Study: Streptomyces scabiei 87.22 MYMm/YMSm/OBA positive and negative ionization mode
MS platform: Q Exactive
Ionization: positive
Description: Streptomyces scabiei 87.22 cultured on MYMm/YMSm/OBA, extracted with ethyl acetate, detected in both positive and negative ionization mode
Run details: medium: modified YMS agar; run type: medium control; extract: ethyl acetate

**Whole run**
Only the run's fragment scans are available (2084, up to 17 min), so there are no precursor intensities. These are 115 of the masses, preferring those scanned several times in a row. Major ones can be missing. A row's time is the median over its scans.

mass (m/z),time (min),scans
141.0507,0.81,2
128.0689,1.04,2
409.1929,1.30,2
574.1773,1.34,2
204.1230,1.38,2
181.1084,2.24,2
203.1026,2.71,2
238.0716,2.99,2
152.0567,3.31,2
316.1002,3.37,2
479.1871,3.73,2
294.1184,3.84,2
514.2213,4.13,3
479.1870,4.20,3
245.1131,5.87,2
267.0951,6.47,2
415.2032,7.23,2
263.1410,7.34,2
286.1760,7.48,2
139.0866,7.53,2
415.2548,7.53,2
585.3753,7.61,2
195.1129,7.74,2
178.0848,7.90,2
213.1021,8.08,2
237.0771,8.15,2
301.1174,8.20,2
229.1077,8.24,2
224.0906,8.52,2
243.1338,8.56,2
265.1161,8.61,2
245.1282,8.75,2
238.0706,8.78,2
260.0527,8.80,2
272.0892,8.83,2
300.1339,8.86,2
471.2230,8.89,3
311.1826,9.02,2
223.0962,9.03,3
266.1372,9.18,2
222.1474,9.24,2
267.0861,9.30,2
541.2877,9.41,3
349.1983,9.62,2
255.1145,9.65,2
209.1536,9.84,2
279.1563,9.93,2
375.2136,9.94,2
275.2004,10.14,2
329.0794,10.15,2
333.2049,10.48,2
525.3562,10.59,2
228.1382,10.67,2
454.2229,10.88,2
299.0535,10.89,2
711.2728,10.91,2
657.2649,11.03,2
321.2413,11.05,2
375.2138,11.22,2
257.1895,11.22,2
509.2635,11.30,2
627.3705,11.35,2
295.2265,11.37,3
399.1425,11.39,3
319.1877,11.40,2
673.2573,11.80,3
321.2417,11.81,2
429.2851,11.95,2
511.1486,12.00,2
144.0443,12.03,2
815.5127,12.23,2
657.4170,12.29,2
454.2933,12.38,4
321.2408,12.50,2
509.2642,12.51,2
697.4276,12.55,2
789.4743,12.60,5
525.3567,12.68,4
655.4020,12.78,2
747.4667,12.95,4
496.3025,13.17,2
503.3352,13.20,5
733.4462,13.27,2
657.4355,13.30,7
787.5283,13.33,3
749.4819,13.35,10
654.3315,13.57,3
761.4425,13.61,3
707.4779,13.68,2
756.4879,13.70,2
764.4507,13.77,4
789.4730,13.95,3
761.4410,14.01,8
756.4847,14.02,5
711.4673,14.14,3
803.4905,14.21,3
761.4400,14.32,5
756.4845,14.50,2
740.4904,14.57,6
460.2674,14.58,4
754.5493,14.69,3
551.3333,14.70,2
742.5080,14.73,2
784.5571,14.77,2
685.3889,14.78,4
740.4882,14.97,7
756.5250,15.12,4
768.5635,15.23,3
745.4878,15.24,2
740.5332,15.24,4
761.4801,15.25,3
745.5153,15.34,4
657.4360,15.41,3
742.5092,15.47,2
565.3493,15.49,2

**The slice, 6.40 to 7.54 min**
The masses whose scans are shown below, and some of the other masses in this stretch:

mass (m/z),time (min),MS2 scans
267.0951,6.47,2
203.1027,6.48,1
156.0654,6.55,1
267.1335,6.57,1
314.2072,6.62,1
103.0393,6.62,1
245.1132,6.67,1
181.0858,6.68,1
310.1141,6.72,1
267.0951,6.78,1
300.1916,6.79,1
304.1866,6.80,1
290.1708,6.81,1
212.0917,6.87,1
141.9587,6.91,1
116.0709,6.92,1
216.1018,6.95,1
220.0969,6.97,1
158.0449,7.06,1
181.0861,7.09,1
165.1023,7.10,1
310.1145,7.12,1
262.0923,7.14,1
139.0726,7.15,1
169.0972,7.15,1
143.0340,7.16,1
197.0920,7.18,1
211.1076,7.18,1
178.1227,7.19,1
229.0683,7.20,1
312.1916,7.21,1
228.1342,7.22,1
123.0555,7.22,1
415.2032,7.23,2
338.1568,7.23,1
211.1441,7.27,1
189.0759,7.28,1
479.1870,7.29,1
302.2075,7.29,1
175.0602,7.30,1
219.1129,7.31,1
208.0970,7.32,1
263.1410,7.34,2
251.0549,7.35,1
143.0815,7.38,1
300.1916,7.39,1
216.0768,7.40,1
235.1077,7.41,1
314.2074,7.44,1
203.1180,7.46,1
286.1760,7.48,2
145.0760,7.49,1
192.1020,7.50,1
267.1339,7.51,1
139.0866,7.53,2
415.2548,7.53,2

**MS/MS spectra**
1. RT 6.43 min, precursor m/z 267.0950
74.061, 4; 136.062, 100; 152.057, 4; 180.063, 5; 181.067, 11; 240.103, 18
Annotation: Ion C10H16N2NaO5+, likely [M+Na]+ of C10H16N2O5; structure open. This ion alone may not settle the call. Estimated probability 0.88.
Annotated peaks: m/z 180.063 C7H11NNaO3+ (C3H5NO2 lost)

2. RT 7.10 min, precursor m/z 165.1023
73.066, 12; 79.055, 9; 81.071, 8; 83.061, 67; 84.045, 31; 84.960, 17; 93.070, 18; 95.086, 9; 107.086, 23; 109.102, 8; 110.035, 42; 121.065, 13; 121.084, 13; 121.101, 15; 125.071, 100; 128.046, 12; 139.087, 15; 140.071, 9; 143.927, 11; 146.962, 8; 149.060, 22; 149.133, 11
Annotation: The ion is C9H13N2O+. Estimated probability 0.98.
Annotated peaks: m/z 73.066 C4H9O+ (C5H4N2 lost); m/z 79.055 C6H7+ (C3H6N2O lost); m/z 81.071 C6H9+ (C3H4N2O lost); m/z 83.061 C4H7N2+ (C5H6O lost); m/z 84.045 C4H6NO+ (C5H7N lost); m/z 93.070 C7H9+ (C2H4N2O lost); m/z 95.086 C7H11+ (C2H2N2O lost); m/z 107.086 C8H11+ (CH2N2O lost); m/z 109.102 C8H13+ (CN2O lost); m/z 121.065 C8H9O+ (CH4N2 lost); m/z 125.071 C6H9N2O+ (C3H4 lost); m/z 139.087 C7H11N2O+ (C2H2 lost)

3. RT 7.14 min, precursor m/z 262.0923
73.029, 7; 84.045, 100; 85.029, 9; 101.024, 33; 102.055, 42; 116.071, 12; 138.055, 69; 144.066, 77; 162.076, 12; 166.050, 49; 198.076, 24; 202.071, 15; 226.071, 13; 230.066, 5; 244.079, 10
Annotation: The ion is C10H16NO7+. Estimated probability 1.00.
Annotated peaks: m/z 73.029 C3H5O2+ (C7H11NO5 lost); m/z 84.045 C4H6NO+ (C6H10O6 lost); m/z 85.029 C4H5O2+ (C6H11NO5 lost); m/z 101.024 C4H5O3+ (C6H11NO4 lost); m/z 102.055 C4H8NO2+ (C6H8O5 lost); m/z 116.071 C5H10NO2+ (C5H6O5 lost); m/z 138.055 C7H8NO2+ (C3H8O5 lost); m/z 144.066 C6H10NO3+ (C4H6O4 lost); m/z 162.076 C6H12NO4+ (C4H4O3 lost); m/z 166.050 C8H8NO3+; m/z 198.076 C9H12NO4+ (CH2O2 + H2O lost); m/z 202.071 C8H12NO5+ (C2H4O2 lost); m/z 226.071 C10H12NO5+ (2 H2O lost); m/z 230.066 C9H12NO6+ (CH4O lost)

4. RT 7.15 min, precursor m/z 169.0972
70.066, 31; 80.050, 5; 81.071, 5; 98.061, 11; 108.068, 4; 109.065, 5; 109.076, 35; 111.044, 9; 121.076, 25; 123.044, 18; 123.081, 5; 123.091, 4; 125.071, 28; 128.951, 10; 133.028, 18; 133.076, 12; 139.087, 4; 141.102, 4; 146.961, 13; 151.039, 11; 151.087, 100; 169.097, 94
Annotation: The ion is C8H13N2O2+. Possibly formed in the source. Estimated probability 0.99.
Annotated peaks: m/z 70.066 C4H8N+ (C4H5NO2 lost); m/z 80.050 C5H6N+ (C3H7NO2 lost); m/z 81.071 C6H9+ (C2H4N2O2 lost); m/z 98.061 C5H8NO+ (C3H5NO lost); m/z 109.065 C7H9O+ (CH4N2O lost); m/z 109.076 C6H9N2+ (C2H4O2 lost); m/z 111.044 C6H7O2+ (C2H6N2 lost); m/z 121.076 C7H9N2+ (CH4O2 lost); m/z 123.044 C7H7O2+ (CH6N2 lost); m/z 125.071 C6H9N2O+ (C2H4O lost); m/z 133.076 C8H9N2+ (2 H2O lost); m/z 139.087 C7H11N2O+ (CH2O lost); m/z 151.087 C8H11N2O+ (H2O lost); m/z 169.097 precursor

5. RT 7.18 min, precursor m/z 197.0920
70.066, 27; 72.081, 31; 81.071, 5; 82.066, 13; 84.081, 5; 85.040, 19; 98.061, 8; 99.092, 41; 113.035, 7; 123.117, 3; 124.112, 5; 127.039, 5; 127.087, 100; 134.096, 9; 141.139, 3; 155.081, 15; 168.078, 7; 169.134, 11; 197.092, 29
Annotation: The ion is C9H13N2O3+. Estimated probability 1.00.
Annotated peaks: m/z 70.066 C4H8N+ (C5H5NO3 lost); m/z 72.081 C4H10N+ (C5H3NO3 lost); m/z 81.071 C6H9+ (C3H4N2O3 lost); m/z 82.066 C5H8N+ (C4H5NO3 lost); m/z 84.081 C5H10N+ (C4H3NO3 lost); m/z 85.040 C3H5N2O+ (C6H8O2 lost); m/z 98.061 C5H8NO+ (C4H5NO2 lost); m/z 99.092 C5H11N2+ (C4H2O3 lost); m/z 113.035 C4H5N2O2+ (C5H8O lost); m/z 127.039 C6H7O3+ (C3H6N2 lost); m/z 127.087 C6H11N2O+ (C3H2O2 lost); m/z 155.081 C7H11N2O2+ (C2H2O lost); m/z 197.092 precursor

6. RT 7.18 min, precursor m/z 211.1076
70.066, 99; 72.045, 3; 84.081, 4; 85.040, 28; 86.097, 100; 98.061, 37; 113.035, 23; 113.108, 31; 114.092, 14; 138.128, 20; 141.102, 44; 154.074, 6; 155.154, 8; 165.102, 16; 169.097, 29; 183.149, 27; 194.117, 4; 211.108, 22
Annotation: Ion C10H15N2O3+, likely [M+H]+ of C10H14N2O3; structure open. Estimated probability 0.91.
Annotated peaks: m/z 70.066 C4H8N+ (C6H7NO3 lost); m/z 85.040 C3H5N2O+ (C7H10O2 lost); m/z 86.097 C5H12N+ (C5H3NO3 lost); m/z 98.061 C5H8NO+ (C5H7NO2 lost); m/z 113.035 C4H5N2O2+ (C6H10O lost); m/z 113.108 C6H13N2+ (C4H2O3 lost); m/z 114.092 C6H12NO+ (C4H3NO2 lost); m/z 141.102 C7H13N2O+ (C3H2O2 lost); m/z 165.102 C9H13N2O+ (CH2O2 lost); m/z 169.097 C8H13N2O2+ (C2H2O lost); m/z 211.108 precursor
Possible structures for C10H14N2O3 [M+H]+ (probability): Cyclic-Pro-hyp, O=C1C2CC(O)CN2C(=O)C2CCCN12 (0.35); other (0.65)

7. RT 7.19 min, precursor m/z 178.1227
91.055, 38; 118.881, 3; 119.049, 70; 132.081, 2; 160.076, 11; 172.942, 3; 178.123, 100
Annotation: The ion is C11H16NO+. Estimated probability 1.00.
Annotated peaks: m/z 91.055 C7H7+ (C4H9NO lost); m/z 119.049 C8H7O+ (C3H9N lost); m/z 178.123 precursor
Possible structures for C11H16NO [M]+ (probability): [(E)-2-(4-hydroxyphenyl)ethenyl]-trimethylazanium, C[N+](C)(C)C=Cc1ccc(O)cc1 (0.12); trimethyl(phenacyl)azanium, C[N+](C)(C)CC(=O)c1ccccc1 (0.10); trimethyl-(4-methylbenzoyl)azanium, Cc1ccc(C(=O)[N+](C)(C)C)cc1 (0.06); (2-formylphenyl)methyl-trimethylazanium, C[N+](C)(C)Cc1ccccc1C=O (0.05); other (0.67)

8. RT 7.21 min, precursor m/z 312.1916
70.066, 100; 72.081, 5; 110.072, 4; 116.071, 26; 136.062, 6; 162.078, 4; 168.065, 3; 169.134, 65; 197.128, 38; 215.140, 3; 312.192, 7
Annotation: Ion C15H26N3O4+, likely [M+H]+ of C15H25N3O4; structure open. Estimated probability 0.99.
Annotated peaks: m/z 70.066 C4H8N+; m/z 72.081 C4H10N+; m/z 116.071 C5H10NO2+ (C10H16N2O2 lost); m/z 169.134 C9H17N2O+ (C6H9NO3 lost); m/z 197.128 C10H17N2O2+ (C5H9NO2 lost); m/z 312.192 precursor
Possible structures for C15H25N3O4 [M+H]+ (probability): Pro-Val-Pro, CC(C)C(NC(=O)C1CCCN1)C(=O)N1CCCC1C(=O)O (0.48); other (0.52)

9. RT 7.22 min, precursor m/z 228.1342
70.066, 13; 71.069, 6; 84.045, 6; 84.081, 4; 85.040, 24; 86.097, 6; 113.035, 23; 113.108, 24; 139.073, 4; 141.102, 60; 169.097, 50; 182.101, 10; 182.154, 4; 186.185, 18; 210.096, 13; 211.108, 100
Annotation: Appears at about the same time as scan 6, and together they fit one molecule, C10H14N2O3, as [M+H]+ there and [M+NH4]+ here. The ion is then C10H18N3O3+.
Annotated peaks: m/z 70.066 C4H8N+ (C6H10N2O3 lost); m/z 84.045 C4H6NO+ (C6H12N2O2 lost); m/z 85.040 C3H5N2O+ (C7H13NO2 lost); m/z 86.097 C5H12N+ (C5H6N2O3 lost); m/z 113.035 C4H5N2O2+ (C6H13NO lost); m/z 113.108 C6H13N2+ (C4H5NO3 lost); m/z 141.102 C7H13N2O+ (C3H5NO2 lost); m/z 169.097 C8H13N2O2+ (C2H5NO lost); m/z 211.108 C10H15N2O3+ (NH3 lost)
Possible structures for C10H17N3O3 [M+H]+ (probability): Cordycedipeptide A, CCC(C)C1NC(=O)C(CC(N)=O)NC1=O (0.39); CC(C)CC1NC(=O)C(CC(N)=O)NC1=O (0.20); other (0.41)

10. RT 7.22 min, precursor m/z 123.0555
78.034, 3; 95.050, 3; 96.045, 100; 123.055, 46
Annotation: The ion is C6H7N2O+. Estimated probability 1.00.
Annotated peaks: m/z 96.045 C5H6NO+ (HCN lost); m/z 123.055 precursor

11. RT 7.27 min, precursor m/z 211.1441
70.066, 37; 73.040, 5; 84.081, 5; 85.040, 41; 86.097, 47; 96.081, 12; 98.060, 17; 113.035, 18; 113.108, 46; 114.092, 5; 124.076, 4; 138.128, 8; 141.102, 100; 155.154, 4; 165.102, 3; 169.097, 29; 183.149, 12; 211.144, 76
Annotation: The ion is C11H19N2O2+. Estimated probability 1.00. Likely class: Carboxylic acids and derivatives.
Annotated peaks: m/z 70.066 C4H8N+ (C7H11NO2 lost); m/z 73.040 C2H5N2O+ (C9H14O lost); m/z 84.081 C5H10N+ (C6H9NO2 lost); m/z 85.040 C3H5N2O+ (C8H14O lost); m/z 86.097 C5H12N+ (C6H7NO2 lost); m/z 96.081 C6H10N+ (C5H9NO2 lost); m/z 98.060 C5H8NO+ (C6H11NO lost); m/z 113.035 C4H5N2O2+ (C7H14 lost); m/z 113.108 C6H13N2+ (C5H6O2 lost); m/z 114.092 C6H12NO+ (C5H7NO lost); m/z 138.128 C9H16N+ (C2H3NO2 lost); m/z 141.102 C7H13N2O+ (C4H6O lost); m/z 169.097 C8H13N2O2+ (C3H6 lost); m/z 183.149 C10H19N2O+ (CO lost); m/z 211.144 precursor

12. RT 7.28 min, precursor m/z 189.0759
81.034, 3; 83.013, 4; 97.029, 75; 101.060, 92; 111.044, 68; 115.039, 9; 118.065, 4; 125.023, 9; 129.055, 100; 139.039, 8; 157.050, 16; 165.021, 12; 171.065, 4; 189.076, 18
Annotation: The ion is C8H13O5+. Estimated probability 1.00.
Annotated peaks: m/z 97.029 C5H5O2+ (C3H8O3 lost); m/z 101.060 C5H9O2+ (C3H4O3 lost); m/z 111.044 C6H7O2+ (C2H6O3 lost); m/z 115.039 C5H7O3+ (C3H6O2 lost); m/z 125.023 C6H5O3+; m/z 129.055 C6H9O3+ (C2H4O2 lost); m/z 139.039 C7H7O3+; m/z 157.050 C7H9O4+ (CH4O lost); m/z 171.065 C8H11O4+ (H2O lost); m/z 189.076 precursor

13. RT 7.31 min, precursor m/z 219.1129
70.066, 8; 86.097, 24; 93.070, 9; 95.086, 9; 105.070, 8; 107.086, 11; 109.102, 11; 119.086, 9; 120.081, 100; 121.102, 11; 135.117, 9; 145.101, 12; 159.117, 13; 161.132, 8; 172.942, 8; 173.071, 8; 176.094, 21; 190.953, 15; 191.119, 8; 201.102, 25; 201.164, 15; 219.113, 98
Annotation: The ion is C12H15N2O2+. Estimated probability 0.97.
Annotated peaks: m/z 70.066 C4H8N+ (C8H7NO2 lost); m/z 93.070 C7H9+ (C5H6N2O2 lost); m/z 95.086 C7H11+ (C5H4N2O2 lost); m/z 105.070 C8H9+ (C4H6N2O2 lost); m/z 107.086 C8H11+ (C4H4N2O2 lost); m/z 109.102 C8H13+ (C4H2N2O2 lost); m/z 119.086 C9H11+ (C3H4N2O2 lost); m/z 120.081 C8H10N+ (C4H5NO2 lost); m/z 121.102 C9H13+ (C3H2N2O2 lost); m/z 135.117 C10H15+ (C2N2O2 lost); m/z 145.101 C11H13+ (CH2N2O2 lost); m/z 173.071 C10H9N2O+ (C2H6O lost); m/z 176.094 C10H12N2O+•; m/z 191.119 C11H15N2O+ (CO lost); m/z 201.102 C12H13N2O+ (H2O lost); m/z 219.113 precursor

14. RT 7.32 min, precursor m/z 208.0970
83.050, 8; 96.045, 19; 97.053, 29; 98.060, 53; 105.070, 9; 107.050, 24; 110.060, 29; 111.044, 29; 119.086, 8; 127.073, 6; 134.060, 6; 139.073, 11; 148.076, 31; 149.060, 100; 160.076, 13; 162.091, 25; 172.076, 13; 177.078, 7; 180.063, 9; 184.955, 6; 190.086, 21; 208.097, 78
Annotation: Ion C11H14NO3+, likely [M+H]+ of C11H13NO3; structure open. Estimated probability 0.97.
Annotated peaks: m/z 83.050 C5H7O+ (C6H7NO2 lost); m/z 96.045 C5H6NO+ (C6H8O2 lost); m/z 98.060 C5H8NO+ (C6H6O2 lost); m/z 105.070 C8H9+ (C3H5NO3 lost); m/z 107.050 C7H7O+ (C4H7NO2 lost); m/z 110.060 C6H8NO+ (C5H6O2 lost); m/z 111.044 C6H7O2+ (C5H7NO lost); m/z 119.086 C9H11+ (C2H3NO3 lost); m/z 134.060 C8H8NO+ (C3H6O2 lost); m/z 148.076 C9H10NO+ (C2H4O2 lost); m/z 149.060 C9H9O2+ (C2H5NO lost); m/z 160.076 C10H10NO+ (CH4O2 lost); m/z 162.091 C10H12NO+ (CH2O2 lost); m/z 172.076 C11H10NO+ (2 H2O lost); m/z 190.086 C11H12NO2+ (H2O lost); m/z 208.097 precursor

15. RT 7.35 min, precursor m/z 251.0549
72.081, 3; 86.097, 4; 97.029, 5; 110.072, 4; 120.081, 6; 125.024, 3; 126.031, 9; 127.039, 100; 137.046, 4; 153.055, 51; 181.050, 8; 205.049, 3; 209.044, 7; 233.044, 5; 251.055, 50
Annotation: Ion C12H11O6+, likely [M+H]+ of C12H10O6; structure open. Estimated probability 0.95.
Annotated peaks: m/z 97.029 C5H5O2+ (C7H6O4 lost); m/z 127.039 C6H7O3+ (C6H4O3 lost); m/z 153.055 C8H9O3+ (C4H2O3 lost); m/z 181.050 C9H9O4+ (C3H2O2 lost); m/z 209.044 C10H9O5+ (C2H2O lost); m/z 233.044 C12H9O5+ (H2O lost); m/z 251.055 precursor
Possible structures for C12H10O6 [M+H]+ (probability): Diphlorethol, Oc1cc(O)cc(Oc2c(O)cc(O)cc2O)c1 (0.17); O=c1ccoc(CCc2occc(=O)c2O)c1O (in silico) (0.04); other (0.79)

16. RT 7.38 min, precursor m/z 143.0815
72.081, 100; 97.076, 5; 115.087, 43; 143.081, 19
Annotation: The ion is C6H11N2O2+. Estimated probability 1.00.
Annotated peaks: m/z 72.081 C4H10N+ (C2HNO2 lost); m/z 97.076 C5H9N2+ (CH2O2 lost); m/z 115.087 C5H11N2O+ (CO lost); m/z 143.081 precursor

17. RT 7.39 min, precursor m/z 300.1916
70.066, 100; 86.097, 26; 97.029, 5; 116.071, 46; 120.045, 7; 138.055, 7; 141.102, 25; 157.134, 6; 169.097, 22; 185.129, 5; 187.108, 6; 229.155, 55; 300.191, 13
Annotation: Ion C14H26N3O4+, likely [M+H]+ of C14H25N3O4; structure open. Estimated probability 0.97.
Annotated peaks: m/z 70.066 C4H8N+; m/z 86.097 C5H12N+; m/z 97.029 C5H5O2+; m/z 116.071 C5H10NO2+ (C9H16N2O2 lost); m/z 120.045 C7H6NO+; m/z 138.055 C7H8NO2+ (C7H18N2O2 lost); m/z 141.102 C7H13N2O+ (C7H13NO3 lost); m/z 157.134 C8H17N2O+ (C6H9NO3 lost); m/z 169.097 C8H13N2O2+ (C6H13NO2 lost); m/z 185.129 C9H17N2O2+ (C5H9NO2 lost); m/z 187.108 C8H15N2O3+ (C6H11NO lost); m/z 229.155 C11H21N2O3+ (C3H5NO lost); m/z 300.191 precursor
Possible structures for C14H25N3O4 [M+H]+ (probability): Ala-Pro-Ile, CCC(C)C(NC(=O)C1CCCN1C(=O)C(C)N)C(=O)O (0.48); Ala-Pro-Leu, CC(C)CC(NC(=O)C1CCCN1C(=O)C(C)N)C(=O)O (0.12); other (0.40)

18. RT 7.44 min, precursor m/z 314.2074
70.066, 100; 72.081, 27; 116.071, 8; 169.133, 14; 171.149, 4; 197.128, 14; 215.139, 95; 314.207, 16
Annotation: Ion C15H28N3O4+, likely [M+H]+ of C15H27N3O4; structure open. Estimated probability 0.99.
Annotated peaks: m/z 70.066 C4H8N+; m/z 72.081 C4H10N+; m/z 116.071 C5H10NO2+ (C10H18N2O2 lost); m/z 169.133 C9H17N2O+ (C6H11NO3 lost); m/z 197.128 C10H17N2O2+ (C5H11NO2 lost); m/z 215.139 C10H19N2O3+ (C5H9NO lost); m/z 314.207 precursor
Possible structures for C15H27N3O4 [M+H]+ (probability): Val-Pro-Val, CC(C)C(N)C(=O)N1CCCC1C(=O)NC(C(=O)O)C(C)C (0.22); Pro-Val-Val, CC(C)C(NC(=O)C(NC(=O)C1CCCN1)C(C)C)C(=O)O (0.08); Val-Val-Pro, CC(C)C(N)C(=O)NC(C(=O)N1CCCC1C(=O)O)C(C)C (0.06); other (0.64)

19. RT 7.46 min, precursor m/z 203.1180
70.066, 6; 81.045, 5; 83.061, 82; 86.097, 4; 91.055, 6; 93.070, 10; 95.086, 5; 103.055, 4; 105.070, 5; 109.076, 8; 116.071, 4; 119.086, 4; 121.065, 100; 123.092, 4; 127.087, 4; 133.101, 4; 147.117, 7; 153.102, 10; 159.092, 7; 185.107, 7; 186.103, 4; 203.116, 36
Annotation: The ion is C12H15N2O+. Estimated probability 0.99.
Annotated peaks: m/z 70.066 C4H8N+ (C8H7NO lost); m/z 81.045 C4H5N2+ (C8H10O lost); m/z 83.061 C4H7N2+ (C8H8O lost); m/z 91.055 C7H7+ (C5H8N2O lost); m/z 93.070 C7H9+ (C5H6N2O lost); m/z 95.086 C7H11+ (C5H4N2O lost); m/z 105.070 C8H9+ (C4H6N2O lost); m/z 109.076 C6H9N2+ (C6H6O lost); m/z 121.065 C8H9O+ (C4H6N2 lost); m/z 127.087 C6H11N2O+ (C6H4 lost); m/z 147.117 C11H15+ (CN2O lost); m/z 153.102 C8H13N2O+ (C4H2 lost); m/z 159.092 C10H11N2+ (C2H4O lost); m/z 185.107 C12H13N2+ (H2O lost); m/z 203.116 precursor

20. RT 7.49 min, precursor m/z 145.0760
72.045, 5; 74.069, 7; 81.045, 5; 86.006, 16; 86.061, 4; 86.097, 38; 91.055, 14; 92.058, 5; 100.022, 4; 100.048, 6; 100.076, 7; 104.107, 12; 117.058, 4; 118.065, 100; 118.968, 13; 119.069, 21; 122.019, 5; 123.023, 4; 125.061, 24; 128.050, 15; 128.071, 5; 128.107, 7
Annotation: Ion C9H9N2+, likely [M+H]+ of C9H8N2; structure open. Estimated probability 0.94.
Annotated peaks: m/z 81.045 C4H5N2+ (C5H4 lost); m/z 91.055 C7H7+ (C2H2N2 lost); m/z 118.065 C8H8N+ (HCN lost); m/z 128.050 C9H6N+ (NH3 lost)

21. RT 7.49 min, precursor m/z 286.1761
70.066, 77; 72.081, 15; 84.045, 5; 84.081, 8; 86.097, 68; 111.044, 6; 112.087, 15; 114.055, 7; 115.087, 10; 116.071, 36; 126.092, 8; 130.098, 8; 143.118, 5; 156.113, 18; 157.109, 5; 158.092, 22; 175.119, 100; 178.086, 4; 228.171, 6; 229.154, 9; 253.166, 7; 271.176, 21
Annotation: Ion C13H24N3O4+, likely [M+H]+ of C13H23N3O4; structure open. Estimated probability 0.98.
Annotated peaks: m/z 70.066 C4H8N+; m/z 72.081 C4H10N+; m/z 84.045 C4H6NO+; m/z 84.081 C5H10N+; m/z 86.097 C5H12N+; m/z 111.044 C6H7O2+ (C7H17N3O2 lost); m/z 112.087 C5H10N3+ (C8H14O4 lost); m/z 114.055 C5H8NO2+ (C8H16N2O2 lost); m/z 115.087 C5H11N2O+ (C8H13NO3 lost); m/z 116.071 C5H10NO2+ (C8H14N2O2 lost); m/z 126.092 C7H12NO+ (C6H12N2O3 lost); m/z 130.098 C5H12N3O+ (C8H12O3 lost); m/z 143.118 C7H15N2O+ (C6H9NO3 lost); m/z 156.113 C7H14N3O+ (C6H10O3 lost); m/z 158.092 C6H12N3O2+ (C7H12O2 lost); m/z 178.086 C10H12NO2+; m/z 228.171 C11H22N3O2+ (C2H2O2 lost); m/z 229.154 C11H21N2O3+ (C2H3NO lost)

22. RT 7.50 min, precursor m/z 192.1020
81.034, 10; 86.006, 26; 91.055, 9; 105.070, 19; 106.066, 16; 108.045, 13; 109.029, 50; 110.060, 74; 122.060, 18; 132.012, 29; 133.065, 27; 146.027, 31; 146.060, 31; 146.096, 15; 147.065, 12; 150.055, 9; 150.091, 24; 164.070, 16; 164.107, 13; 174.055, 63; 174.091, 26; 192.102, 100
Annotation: The ion is C11H14NO2+. Estimated probability 0.99.
Annotated peaks: m/z 81.034 C5H5O+ (C6H9NO lost); m/z 91.055 C7H7+ (C4H7NO2 lost); m/z 105.070 C8H9+ (C3H5NO2 lost); m/z 106.066 C7H8N+ (C4H6O2 lost); m/z 108.045 C6H6NO+ (C5H8O lost); m/z 109.029 C6H5O2+ (C5H9N lost); m/z 110.060 C6H8NO+ (C5H6O lost); m/z 122.060 C7H8NO+ (C4H6O lost); m/z 133.065 C9H9O+ (C2H5NO lost); m/z 146.060 C9H8NO+ (C2H6O lost); m/z 146.096 C10H12N+ (CH2O2 lost); m/z 150.055 C8H8NO2+ (C3H6 lost); m/z 150.091 C9H12NO+ (C2H2O lost); m/z 164.070 C9H10NO2+ (C2H4 lost); m/z 164.107 C10H14NO+ (CO lost); m/z 174.091 C11H12NO+ (H2O lost); m/z 192.102 precursor

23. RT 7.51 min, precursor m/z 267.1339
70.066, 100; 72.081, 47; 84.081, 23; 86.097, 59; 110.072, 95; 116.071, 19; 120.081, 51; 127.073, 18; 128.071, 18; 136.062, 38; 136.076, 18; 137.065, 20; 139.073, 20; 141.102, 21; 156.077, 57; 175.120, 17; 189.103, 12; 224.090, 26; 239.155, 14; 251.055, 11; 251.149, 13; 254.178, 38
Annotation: Tentative composition C13H19N2O4+.

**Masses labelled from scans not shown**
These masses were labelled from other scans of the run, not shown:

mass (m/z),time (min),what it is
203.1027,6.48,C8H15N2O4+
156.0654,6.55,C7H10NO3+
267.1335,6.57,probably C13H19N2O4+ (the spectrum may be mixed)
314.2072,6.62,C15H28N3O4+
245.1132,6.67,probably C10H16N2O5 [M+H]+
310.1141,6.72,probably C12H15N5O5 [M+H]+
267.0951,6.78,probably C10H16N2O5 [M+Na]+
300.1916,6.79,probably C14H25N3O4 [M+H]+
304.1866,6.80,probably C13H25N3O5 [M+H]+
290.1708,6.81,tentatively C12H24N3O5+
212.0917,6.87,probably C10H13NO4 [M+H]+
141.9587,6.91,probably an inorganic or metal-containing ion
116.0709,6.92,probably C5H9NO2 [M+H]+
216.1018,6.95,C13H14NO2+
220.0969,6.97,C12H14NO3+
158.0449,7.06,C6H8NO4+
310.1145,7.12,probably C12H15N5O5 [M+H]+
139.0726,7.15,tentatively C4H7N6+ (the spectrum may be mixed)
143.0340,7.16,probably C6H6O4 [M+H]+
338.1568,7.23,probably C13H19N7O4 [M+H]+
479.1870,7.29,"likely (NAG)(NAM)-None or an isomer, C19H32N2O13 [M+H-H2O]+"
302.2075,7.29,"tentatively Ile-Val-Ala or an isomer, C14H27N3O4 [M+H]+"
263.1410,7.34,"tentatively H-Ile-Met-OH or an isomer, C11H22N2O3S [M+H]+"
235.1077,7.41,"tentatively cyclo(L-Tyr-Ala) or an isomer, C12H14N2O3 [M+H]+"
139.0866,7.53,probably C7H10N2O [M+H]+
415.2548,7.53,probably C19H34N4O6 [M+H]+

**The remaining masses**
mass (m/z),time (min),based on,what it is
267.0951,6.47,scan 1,probably C10H16N2O5 [M+Na]+
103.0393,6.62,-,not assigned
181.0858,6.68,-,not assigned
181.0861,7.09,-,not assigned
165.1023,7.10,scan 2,C9H13N2O+
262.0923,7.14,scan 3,C10H16NO7+
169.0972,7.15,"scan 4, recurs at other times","C8H13N2O2+ (perhaps background, or a peak's tail)"
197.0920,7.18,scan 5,C9H13N2O3+
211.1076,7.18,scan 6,probably C10H14N2O3 [M+H]+
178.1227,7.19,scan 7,C11H16NO+
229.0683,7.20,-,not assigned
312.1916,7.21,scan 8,probably C15H25N3O4 [M+H]+
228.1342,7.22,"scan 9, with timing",probably [M+NH4]+ of the molecule that gives 211.1076 (C10H14N2O3)
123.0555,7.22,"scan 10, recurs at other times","C6H7N2O+ (perhaps background, or a peak's tail)"
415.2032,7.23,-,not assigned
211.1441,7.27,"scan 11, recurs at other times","C11H19N2O2+ (perhaps background, or a peak's tail)"
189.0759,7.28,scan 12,C8H13O5+
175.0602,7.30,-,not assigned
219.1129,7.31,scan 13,C12H15N2O2+
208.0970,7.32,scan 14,probably C11H13NO3 [M+H]+
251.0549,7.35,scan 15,probably C12H10O6 [M+H]+
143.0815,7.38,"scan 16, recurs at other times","C6H11N2O2+ (perhaps background, or a peak's tail)"
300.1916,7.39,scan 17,probably C14H25N3O4 [M+H]+
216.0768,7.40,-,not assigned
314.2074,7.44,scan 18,probably C15H27N3O4 [M+H]+
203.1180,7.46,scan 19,C12H15N2O+
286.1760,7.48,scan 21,probably C13H23N3O4 [M+H]+
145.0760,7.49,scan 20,probably C9H8N2 [M+H]+
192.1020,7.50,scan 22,C11H14NO2+
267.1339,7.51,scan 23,tentatively C13H19N2O4+

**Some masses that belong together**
- At 7.18 min, 2 masses probably come from one molecule, C10H14N2O3: 211.1076 [M+H]+ and 228.1342 [M+NH4]+.